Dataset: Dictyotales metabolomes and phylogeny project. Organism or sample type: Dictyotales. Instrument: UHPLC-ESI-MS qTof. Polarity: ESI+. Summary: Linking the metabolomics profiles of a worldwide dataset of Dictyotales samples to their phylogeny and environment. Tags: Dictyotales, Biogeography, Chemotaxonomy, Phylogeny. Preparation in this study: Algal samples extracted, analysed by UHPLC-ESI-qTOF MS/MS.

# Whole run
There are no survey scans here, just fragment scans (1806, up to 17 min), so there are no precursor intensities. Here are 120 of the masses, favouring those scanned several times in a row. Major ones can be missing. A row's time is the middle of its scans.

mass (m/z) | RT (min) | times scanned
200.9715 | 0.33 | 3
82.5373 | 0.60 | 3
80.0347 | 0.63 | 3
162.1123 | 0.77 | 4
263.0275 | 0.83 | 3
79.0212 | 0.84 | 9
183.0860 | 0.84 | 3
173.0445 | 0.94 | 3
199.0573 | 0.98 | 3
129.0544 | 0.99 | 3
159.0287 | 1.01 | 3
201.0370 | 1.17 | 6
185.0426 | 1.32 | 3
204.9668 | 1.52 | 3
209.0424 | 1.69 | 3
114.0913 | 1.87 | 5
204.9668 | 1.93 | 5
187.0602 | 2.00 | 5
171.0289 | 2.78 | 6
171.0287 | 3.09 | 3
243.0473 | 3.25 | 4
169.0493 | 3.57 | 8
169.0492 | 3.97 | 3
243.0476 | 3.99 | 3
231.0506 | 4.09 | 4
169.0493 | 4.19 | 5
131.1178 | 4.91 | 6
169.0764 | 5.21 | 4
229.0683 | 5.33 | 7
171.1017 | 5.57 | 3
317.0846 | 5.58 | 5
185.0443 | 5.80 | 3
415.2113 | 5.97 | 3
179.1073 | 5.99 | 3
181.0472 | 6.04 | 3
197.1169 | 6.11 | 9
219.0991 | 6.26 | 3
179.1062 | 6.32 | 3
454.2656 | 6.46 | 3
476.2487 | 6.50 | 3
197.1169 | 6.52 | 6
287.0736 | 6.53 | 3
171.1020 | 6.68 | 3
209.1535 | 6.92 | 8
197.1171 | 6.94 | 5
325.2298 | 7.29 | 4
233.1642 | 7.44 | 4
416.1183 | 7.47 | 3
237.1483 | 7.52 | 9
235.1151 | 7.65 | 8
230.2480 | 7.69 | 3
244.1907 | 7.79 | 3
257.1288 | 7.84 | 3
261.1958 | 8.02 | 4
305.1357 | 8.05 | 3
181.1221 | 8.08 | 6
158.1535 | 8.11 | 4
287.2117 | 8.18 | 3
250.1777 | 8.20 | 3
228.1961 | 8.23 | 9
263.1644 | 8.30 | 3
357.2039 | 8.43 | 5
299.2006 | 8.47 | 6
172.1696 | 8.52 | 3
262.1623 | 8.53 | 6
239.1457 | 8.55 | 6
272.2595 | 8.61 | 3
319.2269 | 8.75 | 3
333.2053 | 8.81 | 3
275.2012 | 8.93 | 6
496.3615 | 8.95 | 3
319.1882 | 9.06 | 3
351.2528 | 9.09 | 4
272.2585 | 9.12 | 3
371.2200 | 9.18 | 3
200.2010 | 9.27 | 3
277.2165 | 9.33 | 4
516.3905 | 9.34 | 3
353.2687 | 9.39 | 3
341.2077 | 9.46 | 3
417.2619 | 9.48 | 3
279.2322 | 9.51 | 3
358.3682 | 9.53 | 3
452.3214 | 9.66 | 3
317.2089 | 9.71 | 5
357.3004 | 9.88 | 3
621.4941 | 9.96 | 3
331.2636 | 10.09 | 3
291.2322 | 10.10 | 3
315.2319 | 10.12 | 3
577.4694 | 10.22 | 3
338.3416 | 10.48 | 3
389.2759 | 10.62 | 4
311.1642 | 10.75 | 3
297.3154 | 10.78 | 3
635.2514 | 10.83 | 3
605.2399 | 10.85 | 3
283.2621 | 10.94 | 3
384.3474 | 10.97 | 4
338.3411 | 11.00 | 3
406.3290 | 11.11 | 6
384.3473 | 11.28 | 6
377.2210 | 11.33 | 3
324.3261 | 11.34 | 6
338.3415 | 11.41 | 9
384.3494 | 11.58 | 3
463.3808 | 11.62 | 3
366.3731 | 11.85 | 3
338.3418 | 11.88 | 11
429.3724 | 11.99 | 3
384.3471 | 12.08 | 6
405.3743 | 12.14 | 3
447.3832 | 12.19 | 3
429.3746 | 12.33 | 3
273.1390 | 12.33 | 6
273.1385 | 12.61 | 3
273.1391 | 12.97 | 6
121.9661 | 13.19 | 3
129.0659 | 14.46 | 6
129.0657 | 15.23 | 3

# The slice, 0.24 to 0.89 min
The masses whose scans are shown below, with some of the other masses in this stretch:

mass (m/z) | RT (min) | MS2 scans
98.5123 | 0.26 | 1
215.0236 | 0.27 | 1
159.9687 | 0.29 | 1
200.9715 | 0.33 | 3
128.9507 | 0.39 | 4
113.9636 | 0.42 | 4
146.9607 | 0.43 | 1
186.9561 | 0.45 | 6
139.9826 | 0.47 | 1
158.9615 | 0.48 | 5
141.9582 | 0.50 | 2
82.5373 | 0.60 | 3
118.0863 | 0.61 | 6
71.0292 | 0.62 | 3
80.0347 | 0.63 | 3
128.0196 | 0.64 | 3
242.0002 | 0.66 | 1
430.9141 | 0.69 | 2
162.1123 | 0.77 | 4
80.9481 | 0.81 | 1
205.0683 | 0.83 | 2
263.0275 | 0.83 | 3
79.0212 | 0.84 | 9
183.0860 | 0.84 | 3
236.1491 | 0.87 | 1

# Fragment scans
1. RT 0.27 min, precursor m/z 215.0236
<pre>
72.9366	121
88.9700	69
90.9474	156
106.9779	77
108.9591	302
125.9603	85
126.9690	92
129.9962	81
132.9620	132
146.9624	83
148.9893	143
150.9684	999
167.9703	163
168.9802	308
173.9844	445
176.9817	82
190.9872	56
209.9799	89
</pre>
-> Likely inorganic or metal-containing ion.

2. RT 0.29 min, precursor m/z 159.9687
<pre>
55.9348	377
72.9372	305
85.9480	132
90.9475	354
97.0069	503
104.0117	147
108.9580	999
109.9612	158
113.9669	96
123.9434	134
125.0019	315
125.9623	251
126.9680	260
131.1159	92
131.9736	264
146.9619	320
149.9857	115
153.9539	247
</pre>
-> Likely inorganic or metal-containing ion.

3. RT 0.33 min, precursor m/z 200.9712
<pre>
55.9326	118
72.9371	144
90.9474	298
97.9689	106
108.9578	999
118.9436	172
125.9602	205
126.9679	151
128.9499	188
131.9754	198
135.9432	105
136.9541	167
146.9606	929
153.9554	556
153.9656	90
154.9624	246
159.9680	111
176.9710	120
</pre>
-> Likely inorganic or metal-containing ion.

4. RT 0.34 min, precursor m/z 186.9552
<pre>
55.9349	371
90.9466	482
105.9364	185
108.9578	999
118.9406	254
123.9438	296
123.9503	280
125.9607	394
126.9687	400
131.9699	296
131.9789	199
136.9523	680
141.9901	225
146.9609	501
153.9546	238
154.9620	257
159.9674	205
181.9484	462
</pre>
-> Likely inorganic or metal-containing ion.

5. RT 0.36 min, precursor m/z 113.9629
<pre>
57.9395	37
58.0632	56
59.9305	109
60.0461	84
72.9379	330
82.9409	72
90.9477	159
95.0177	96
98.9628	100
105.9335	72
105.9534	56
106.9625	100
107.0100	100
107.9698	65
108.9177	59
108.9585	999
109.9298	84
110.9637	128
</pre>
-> Likely inorganic or metal-containing ion.

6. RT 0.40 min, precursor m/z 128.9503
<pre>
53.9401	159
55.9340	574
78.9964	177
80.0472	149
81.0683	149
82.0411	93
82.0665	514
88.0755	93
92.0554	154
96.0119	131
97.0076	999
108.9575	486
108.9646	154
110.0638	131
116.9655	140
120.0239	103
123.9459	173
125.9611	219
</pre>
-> Best ion formula, uncertain: C2H3Cl2O2+. Some main peaks are unassigned, so the spectrum may be mixed.

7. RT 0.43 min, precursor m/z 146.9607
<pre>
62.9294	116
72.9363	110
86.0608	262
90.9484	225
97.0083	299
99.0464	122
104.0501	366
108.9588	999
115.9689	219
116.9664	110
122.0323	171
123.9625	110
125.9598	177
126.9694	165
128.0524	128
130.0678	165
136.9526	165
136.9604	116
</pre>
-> Best ion formula, uncertain: C2H5Cl2O3+. Another ion of the same compound would help confirm this. Some main peaks are unassigned, so the spectrum may be mixed.

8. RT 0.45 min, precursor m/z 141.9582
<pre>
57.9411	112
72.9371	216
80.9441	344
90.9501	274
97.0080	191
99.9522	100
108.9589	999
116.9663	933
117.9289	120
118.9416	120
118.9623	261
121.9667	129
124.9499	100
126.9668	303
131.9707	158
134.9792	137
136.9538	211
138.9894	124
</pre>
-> Likely inorganic or metal-containing ion. This scan alone may not settle the call.

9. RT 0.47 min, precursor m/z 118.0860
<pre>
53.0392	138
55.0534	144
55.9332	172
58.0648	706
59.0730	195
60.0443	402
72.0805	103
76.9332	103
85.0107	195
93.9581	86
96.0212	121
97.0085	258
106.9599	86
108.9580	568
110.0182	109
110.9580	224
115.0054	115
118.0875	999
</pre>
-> Ion formula C5H12NO2+; adduct and structure open.

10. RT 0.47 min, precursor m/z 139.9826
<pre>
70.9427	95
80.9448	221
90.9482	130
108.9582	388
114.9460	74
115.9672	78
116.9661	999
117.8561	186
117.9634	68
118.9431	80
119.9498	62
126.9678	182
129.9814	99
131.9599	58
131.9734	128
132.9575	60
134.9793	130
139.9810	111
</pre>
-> Likely inorganic or metal-containing ion. This scan alone may not settle the call.

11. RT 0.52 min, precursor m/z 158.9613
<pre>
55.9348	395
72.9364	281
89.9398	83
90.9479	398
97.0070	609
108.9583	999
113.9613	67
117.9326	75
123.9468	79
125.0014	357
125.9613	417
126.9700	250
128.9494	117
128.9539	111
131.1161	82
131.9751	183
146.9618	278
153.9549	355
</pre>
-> Likely salt cluster ion.

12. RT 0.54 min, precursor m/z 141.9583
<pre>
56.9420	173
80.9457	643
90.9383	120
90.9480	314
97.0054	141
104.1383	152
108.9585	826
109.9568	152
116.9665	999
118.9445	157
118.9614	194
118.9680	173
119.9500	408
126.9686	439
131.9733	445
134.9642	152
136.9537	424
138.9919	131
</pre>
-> Likely inorganic or metal-containing ion. This scan alone may not settle the call.

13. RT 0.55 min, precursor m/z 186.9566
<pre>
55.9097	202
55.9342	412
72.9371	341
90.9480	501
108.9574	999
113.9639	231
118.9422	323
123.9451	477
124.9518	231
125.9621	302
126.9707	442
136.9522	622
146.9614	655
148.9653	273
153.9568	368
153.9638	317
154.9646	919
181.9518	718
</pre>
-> Likely inorganic or metal-containing ion.

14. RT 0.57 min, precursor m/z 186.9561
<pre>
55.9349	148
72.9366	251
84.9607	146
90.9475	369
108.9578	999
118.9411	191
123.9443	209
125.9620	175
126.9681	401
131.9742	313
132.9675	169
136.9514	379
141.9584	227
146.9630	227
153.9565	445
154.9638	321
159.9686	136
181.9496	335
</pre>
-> Likely inorganic or metal-containing ion.

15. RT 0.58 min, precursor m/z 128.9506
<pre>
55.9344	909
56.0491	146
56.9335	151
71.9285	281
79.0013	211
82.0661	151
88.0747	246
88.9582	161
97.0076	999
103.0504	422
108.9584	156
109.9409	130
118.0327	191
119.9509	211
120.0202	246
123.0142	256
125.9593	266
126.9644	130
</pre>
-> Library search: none. No confident formula.

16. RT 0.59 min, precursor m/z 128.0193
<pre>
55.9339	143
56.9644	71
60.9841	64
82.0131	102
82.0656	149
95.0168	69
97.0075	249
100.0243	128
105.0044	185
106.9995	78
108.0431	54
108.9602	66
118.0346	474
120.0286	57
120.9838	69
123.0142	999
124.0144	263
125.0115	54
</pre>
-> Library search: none. No confident formula. Mass differences fit CO to 100.0243, CH2O2 to 82.0131.

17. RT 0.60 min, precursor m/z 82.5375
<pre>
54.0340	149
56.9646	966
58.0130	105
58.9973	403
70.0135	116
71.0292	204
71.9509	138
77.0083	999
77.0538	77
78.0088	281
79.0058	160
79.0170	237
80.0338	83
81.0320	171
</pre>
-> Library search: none. No confident formula.

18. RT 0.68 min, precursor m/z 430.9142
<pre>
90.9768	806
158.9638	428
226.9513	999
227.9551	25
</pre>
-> Likely salt cluster ion.

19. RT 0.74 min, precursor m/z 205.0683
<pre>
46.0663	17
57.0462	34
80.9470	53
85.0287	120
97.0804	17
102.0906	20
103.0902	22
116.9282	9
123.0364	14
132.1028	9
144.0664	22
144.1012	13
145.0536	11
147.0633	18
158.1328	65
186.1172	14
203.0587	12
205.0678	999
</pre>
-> Best ion formula, uncertain: C6H14NaO6+. This scan alone may not settle the call.

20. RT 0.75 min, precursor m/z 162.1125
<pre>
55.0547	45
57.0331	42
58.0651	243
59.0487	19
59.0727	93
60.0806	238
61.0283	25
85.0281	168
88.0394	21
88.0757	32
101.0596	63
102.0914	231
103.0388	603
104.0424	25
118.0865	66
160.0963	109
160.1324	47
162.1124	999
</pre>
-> [M+H]+ of C7H15NO3. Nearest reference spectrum Carnitine, C[N+](C)(C)CC(O)CC(=O)[O-]; the fit is partial, so an isomer is as likely. Belongs to Organic nitrogen compounds > Organonitrogen compounds.
Peak formulas, by exact mass:
  57.0331: C3H5O+
  58.0651: C3H8N+
  60.0806: C3H10N+
  85.0281: C4H5O2+
  102.0914: C5H12NO+ (loss of C2H4O2)
  103.0388: C4H7O3+ (loss of C3H9N)
  162.1124: C7H16NO3+ precursor

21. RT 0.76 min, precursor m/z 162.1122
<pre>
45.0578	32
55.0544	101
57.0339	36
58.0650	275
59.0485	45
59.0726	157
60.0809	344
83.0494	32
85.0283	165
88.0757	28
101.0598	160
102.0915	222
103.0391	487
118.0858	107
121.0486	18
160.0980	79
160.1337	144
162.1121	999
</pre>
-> Ion formula C7H16NO3+; adduct and structure open. Likely class: Organonitrogen compounds.
Peak formulas, by exact mass:
  55.0544: C4H7+
  57.0339: C3H5O+
  58.0650: C3H8N+
  59.0485: C3H7O+
  60.0809: C3H10N+
  83.0494: C5H7O+
  85.0283: C4H5O2+
  88.0757: C4H10NO+ (loss of C3H6O2)
  101.0598: C5H9O2+ (loss of C2H7NO)
  102.0915: C5H12NO+ (loss of C2H4O2)
  103.0391: C4H7O3+ (loss of C3H9N)
  118.0858: C5H12NO2+ (loss of C2H4O)
  162.1121: C7H16NO3+ precursor

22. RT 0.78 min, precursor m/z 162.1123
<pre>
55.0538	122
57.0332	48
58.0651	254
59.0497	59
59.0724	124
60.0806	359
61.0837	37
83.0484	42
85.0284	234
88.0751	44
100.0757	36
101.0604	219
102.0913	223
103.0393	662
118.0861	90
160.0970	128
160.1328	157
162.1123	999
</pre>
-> Tentative: Carnitine (C7H15NO3, [M+H]+), C[N+](C)(C)CC(O)CC(=O)[O-], or a close isomer. Belongs to Organonitrogen compounds.
Peak formulas, by exact mass:
  57.0332: C3H5O+
  58.0651: C3H8N+
  60.0806: C3H10N+
  85.0284: C4H5O2+
  102.0913: C5H12NO+ (loss of C2H4O2)
  103.0393: C4H7O3+ (loss of C3H9N)
  162.1123: C7H16NO3+ precursor

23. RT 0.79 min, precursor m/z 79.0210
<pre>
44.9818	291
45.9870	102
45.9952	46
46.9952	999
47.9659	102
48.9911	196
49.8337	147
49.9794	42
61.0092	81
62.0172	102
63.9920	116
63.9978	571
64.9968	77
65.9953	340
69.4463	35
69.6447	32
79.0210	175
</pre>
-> Best ion formula, uncertain: C2H7OS+. This scan alone may not settle the call.
Peak formulas, by exact mass:
  46.9952: CH3S+ (loss of CH4O)
  79.0210: C2H7OS+ precursor

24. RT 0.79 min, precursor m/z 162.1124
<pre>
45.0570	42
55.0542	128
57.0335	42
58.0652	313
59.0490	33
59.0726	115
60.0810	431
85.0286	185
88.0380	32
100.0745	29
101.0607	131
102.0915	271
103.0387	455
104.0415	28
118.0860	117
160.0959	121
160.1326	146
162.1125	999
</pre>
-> Ion formula C7H16NO3+; adduct and structure open. Likely class: Organonitrogen compounds.
Peak formulas, by exact mass:
  55.0542: C4H7+
  57.0335: C3H5O+
  58.0652: C3H8N+
  59.0490: C3H7O+
  60.0810: C3H10N+
  85.0286: C4H5O2+
  101.0607: C5H9O2+ (loss of C2H7NO)
  102.0915: C5H12NO+ (loss of C2H4O2)
  103.0387: C4H7O3+ (loss of C3H9N)
  118.0860: C5H12NO2+ (loss of C2H4O)
  162.1125: C7H16NO3+ precursor

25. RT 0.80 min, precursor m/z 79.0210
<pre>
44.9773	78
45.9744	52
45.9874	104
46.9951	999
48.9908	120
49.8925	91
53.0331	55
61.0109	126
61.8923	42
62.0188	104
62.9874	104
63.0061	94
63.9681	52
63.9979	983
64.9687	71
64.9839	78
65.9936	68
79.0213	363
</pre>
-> Best ion formula, uncertain: C2H7OS+. This scan alone may not settle the call.
Peak formulas, by exact mass:
  46.9951: CH3S+ (loss of CH4O)
  61.0109: C2H5S+ (loss of H2O)
  79.0213: C2H7OS+ precursor

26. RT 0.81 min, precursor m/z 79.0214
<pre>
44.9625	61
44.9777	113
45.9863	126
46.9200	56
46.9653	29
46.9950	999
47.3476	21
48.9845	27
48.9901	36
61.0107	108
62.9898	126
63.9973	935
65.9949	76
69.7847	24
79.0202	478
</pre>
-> Ion formula C2H7OS+; adduct and structure open. Likely class: Sulfoxides.
Peak formulas, by exact mass:
  46.9950: CH3S+ (loss of CH4O)
  61.0107: C2H5S+ (loss of H2O)
  62.9898: CH3OS+ (loss of CH4)
  79.0202: C2H7OS+ precursor

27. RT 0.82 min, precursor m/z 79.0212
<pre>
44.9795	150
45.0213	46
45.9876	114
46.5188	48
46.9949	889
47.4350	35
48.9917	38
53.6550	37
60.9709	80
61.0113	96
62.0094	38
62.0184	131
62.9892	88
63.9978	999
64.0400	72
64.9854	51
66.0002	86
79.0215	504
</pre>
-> Ion formula C2H7OS+; adduct and structure open. Likely class: Sulfoxides.
Peak formulas, by exact mass:
  44.9795: CHS+
  46.9949: CH3S+ (loss of CH4O)
  61.0113: C2H5S+ (loss of H2O)
  62.9892: CH3OS+ (loss of CH4)
  79.0215: C2H7OS+ precursor

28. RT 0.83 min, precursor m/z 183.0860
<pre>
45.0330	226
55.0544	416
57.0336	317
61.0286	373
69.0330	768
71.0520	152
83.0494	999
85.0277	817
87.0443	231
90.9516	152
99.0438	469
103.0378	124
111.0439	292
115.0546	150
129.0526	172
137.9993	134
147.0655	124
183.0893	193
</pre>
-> C6H15O6+; most likely C6H14O6 as [M+H]+. No structure assigned.
Peak formulas, by exact mass:
  45.0330: C2H5O+
  55.0544: C4H7+
  57.0336: C3H5O+
  61.0286: C2H5O2+
  69.0330: C4H5O+
  83.0494: C5H7O+
  85.0277: C4H5O2+
  87.0443: C4H7O2+
  99.0438: C5H7O2+
  111.0439: C6H7O2+
  147.0655: C6H11O4+ (loss of 2 H2O)
Chance of each structure for C6H14O6 [M+H]+:
  Mannitol, OCC(O)C(O)C(O)C(O)CO, p=0.22
  3-[(1S)-1,2-dihydroxyethoxy]butane-1,2,4-triol, OCC(O)OC(CO)C(O)CO, p=0.04
  other, p=0.74

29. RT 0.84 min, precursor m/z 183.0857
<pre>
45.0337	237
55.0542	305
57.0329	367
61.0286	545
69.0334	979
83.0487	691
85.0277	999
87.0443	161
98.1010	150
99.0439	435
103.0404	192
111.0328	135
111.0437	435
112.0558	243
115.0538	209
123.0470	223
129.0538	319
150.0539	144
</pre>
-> C6H15O6+; most likely C6H14O6 as [M+H]+. No structure assigned.
Peak formulas, by exact mass:
  45.0337: C2H5O+
  55.0542: C4H7+
  57.0329: C3H5O+
  61.0286: C2H5O2+
  69.0334: C4H5O+
  83.0487: C5H7O+
  85.0277: C4H5O2+
  87.0443: C4H7O2+
  99.0439: C5H7O2+
  111.0437: C6H7O2+
  129.0538: C6H9O3+ (loss of 3 H2O)
Chance of each structure for C6H14O6 [M+H]+:
  Mannitol, OCC(O)C(O)C(O)C(O)CO, p=0.22
  3-[(1S)-1,2-dihydroxyethoxy]butane-1,2,4-triol, OCC(O)OC(CO)C(O)CO, p=0.04
  other, p=0.74

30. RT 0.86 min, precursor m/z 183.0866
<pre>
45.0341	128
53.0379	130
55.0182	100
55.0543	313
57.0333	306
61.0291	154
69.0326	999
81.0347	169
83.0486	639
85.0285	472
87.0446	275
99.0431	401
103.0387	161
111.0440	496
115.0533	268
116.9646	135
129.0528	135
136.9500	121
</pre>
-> Level 3: C6H14O6 | [M+H]+ | Mannitol or isomer | C(O)(C(O)CO)C(O)C(O)CO. Compound class: Organooxygen compounds.
Peak formulas, by exact mass:
  53.0379: C4H5+
  55.0182: C3H3O+
  55.0543: C4H7+
  57.0333: C3H5O+
  61.0291: C2H5O2+
  69.0326: C4H5O+
  83.0486: C5H7O+
  85.0285: C4H5O2+
  87.0446: C4H7O2+
  99.0431: C5H7O2+
  103.0387: C4H7O3+
  111.0440: C6H7O2+

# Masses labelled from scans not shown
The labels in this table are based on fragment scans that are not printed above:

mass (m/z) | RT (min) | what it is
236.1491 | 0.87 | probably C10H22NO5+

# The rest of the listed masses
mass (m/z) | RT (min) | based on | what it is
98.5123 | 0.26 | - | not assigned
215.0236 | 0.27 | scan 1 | probably an inorganic or metal-containing ion
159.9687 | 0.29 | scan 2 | probably an inorganic or metal-containing ion
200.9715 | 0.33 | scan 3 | probably an inorganic or metal-containing ion
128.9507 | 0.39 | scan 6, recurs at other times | tentatively C2H3Cl2O2+ (the spectrum may be mixed) (perhaps background, or a peak's tail)
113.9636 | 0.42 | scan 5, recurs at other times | probably an inorganic or metal-containing ion (perhaps background, or a peak's tail)
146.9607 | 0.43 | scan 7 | tentatively C2H5Cl2O3+ (the spectrum may be mixed)
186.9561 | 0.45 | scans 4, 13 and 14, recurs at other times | probably an inorganic or metal-containing ion (perhaps background, or a peak's tail)
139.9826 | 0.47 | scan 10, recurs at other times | probably an inorganic or metal-containing ion (perhaps background, or a peak's tail)
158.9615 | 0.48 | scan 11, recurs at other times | probably a salt cluster ion (perhaps background, or a peak's tail)
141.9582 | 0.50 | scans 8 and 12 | probably an inorganic or metal-containing ion
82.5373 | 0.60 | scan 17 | not assigned
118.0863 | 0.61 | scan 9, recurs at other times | probably C5H12NO2+ (perhaps background, or a peak's tail)
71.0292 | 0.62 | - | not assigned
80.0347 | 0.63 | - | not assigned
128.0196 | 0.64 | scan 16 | not assigned
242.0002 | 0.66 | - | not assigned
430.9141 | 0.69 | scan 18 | probably a salt cluster ion
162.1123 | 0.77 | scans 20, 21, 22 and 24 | tentatively Carnitine or an isomer, C7H15NO3 [M+H]+
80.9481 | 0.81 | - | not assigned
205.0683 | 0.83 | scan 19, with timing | probably [M+Na]+ of the molecule that gives 183.0860 (tentatively Mannitol or an isomer)
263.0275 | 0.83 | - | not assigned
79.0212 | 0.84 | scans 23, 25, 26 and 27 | tentatively C2H7OS+
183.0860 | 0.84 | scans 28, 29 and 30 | tentatively Mannitol or an isomer, C6H14O6 [M+H]+

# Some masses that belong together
- At 0.84 min, 2 masses probably come from one molecule, tentatively Mannitol or an isomer (C6H14O6): 183.0860 [M+H]+ and 205.0683 [M+Na]+.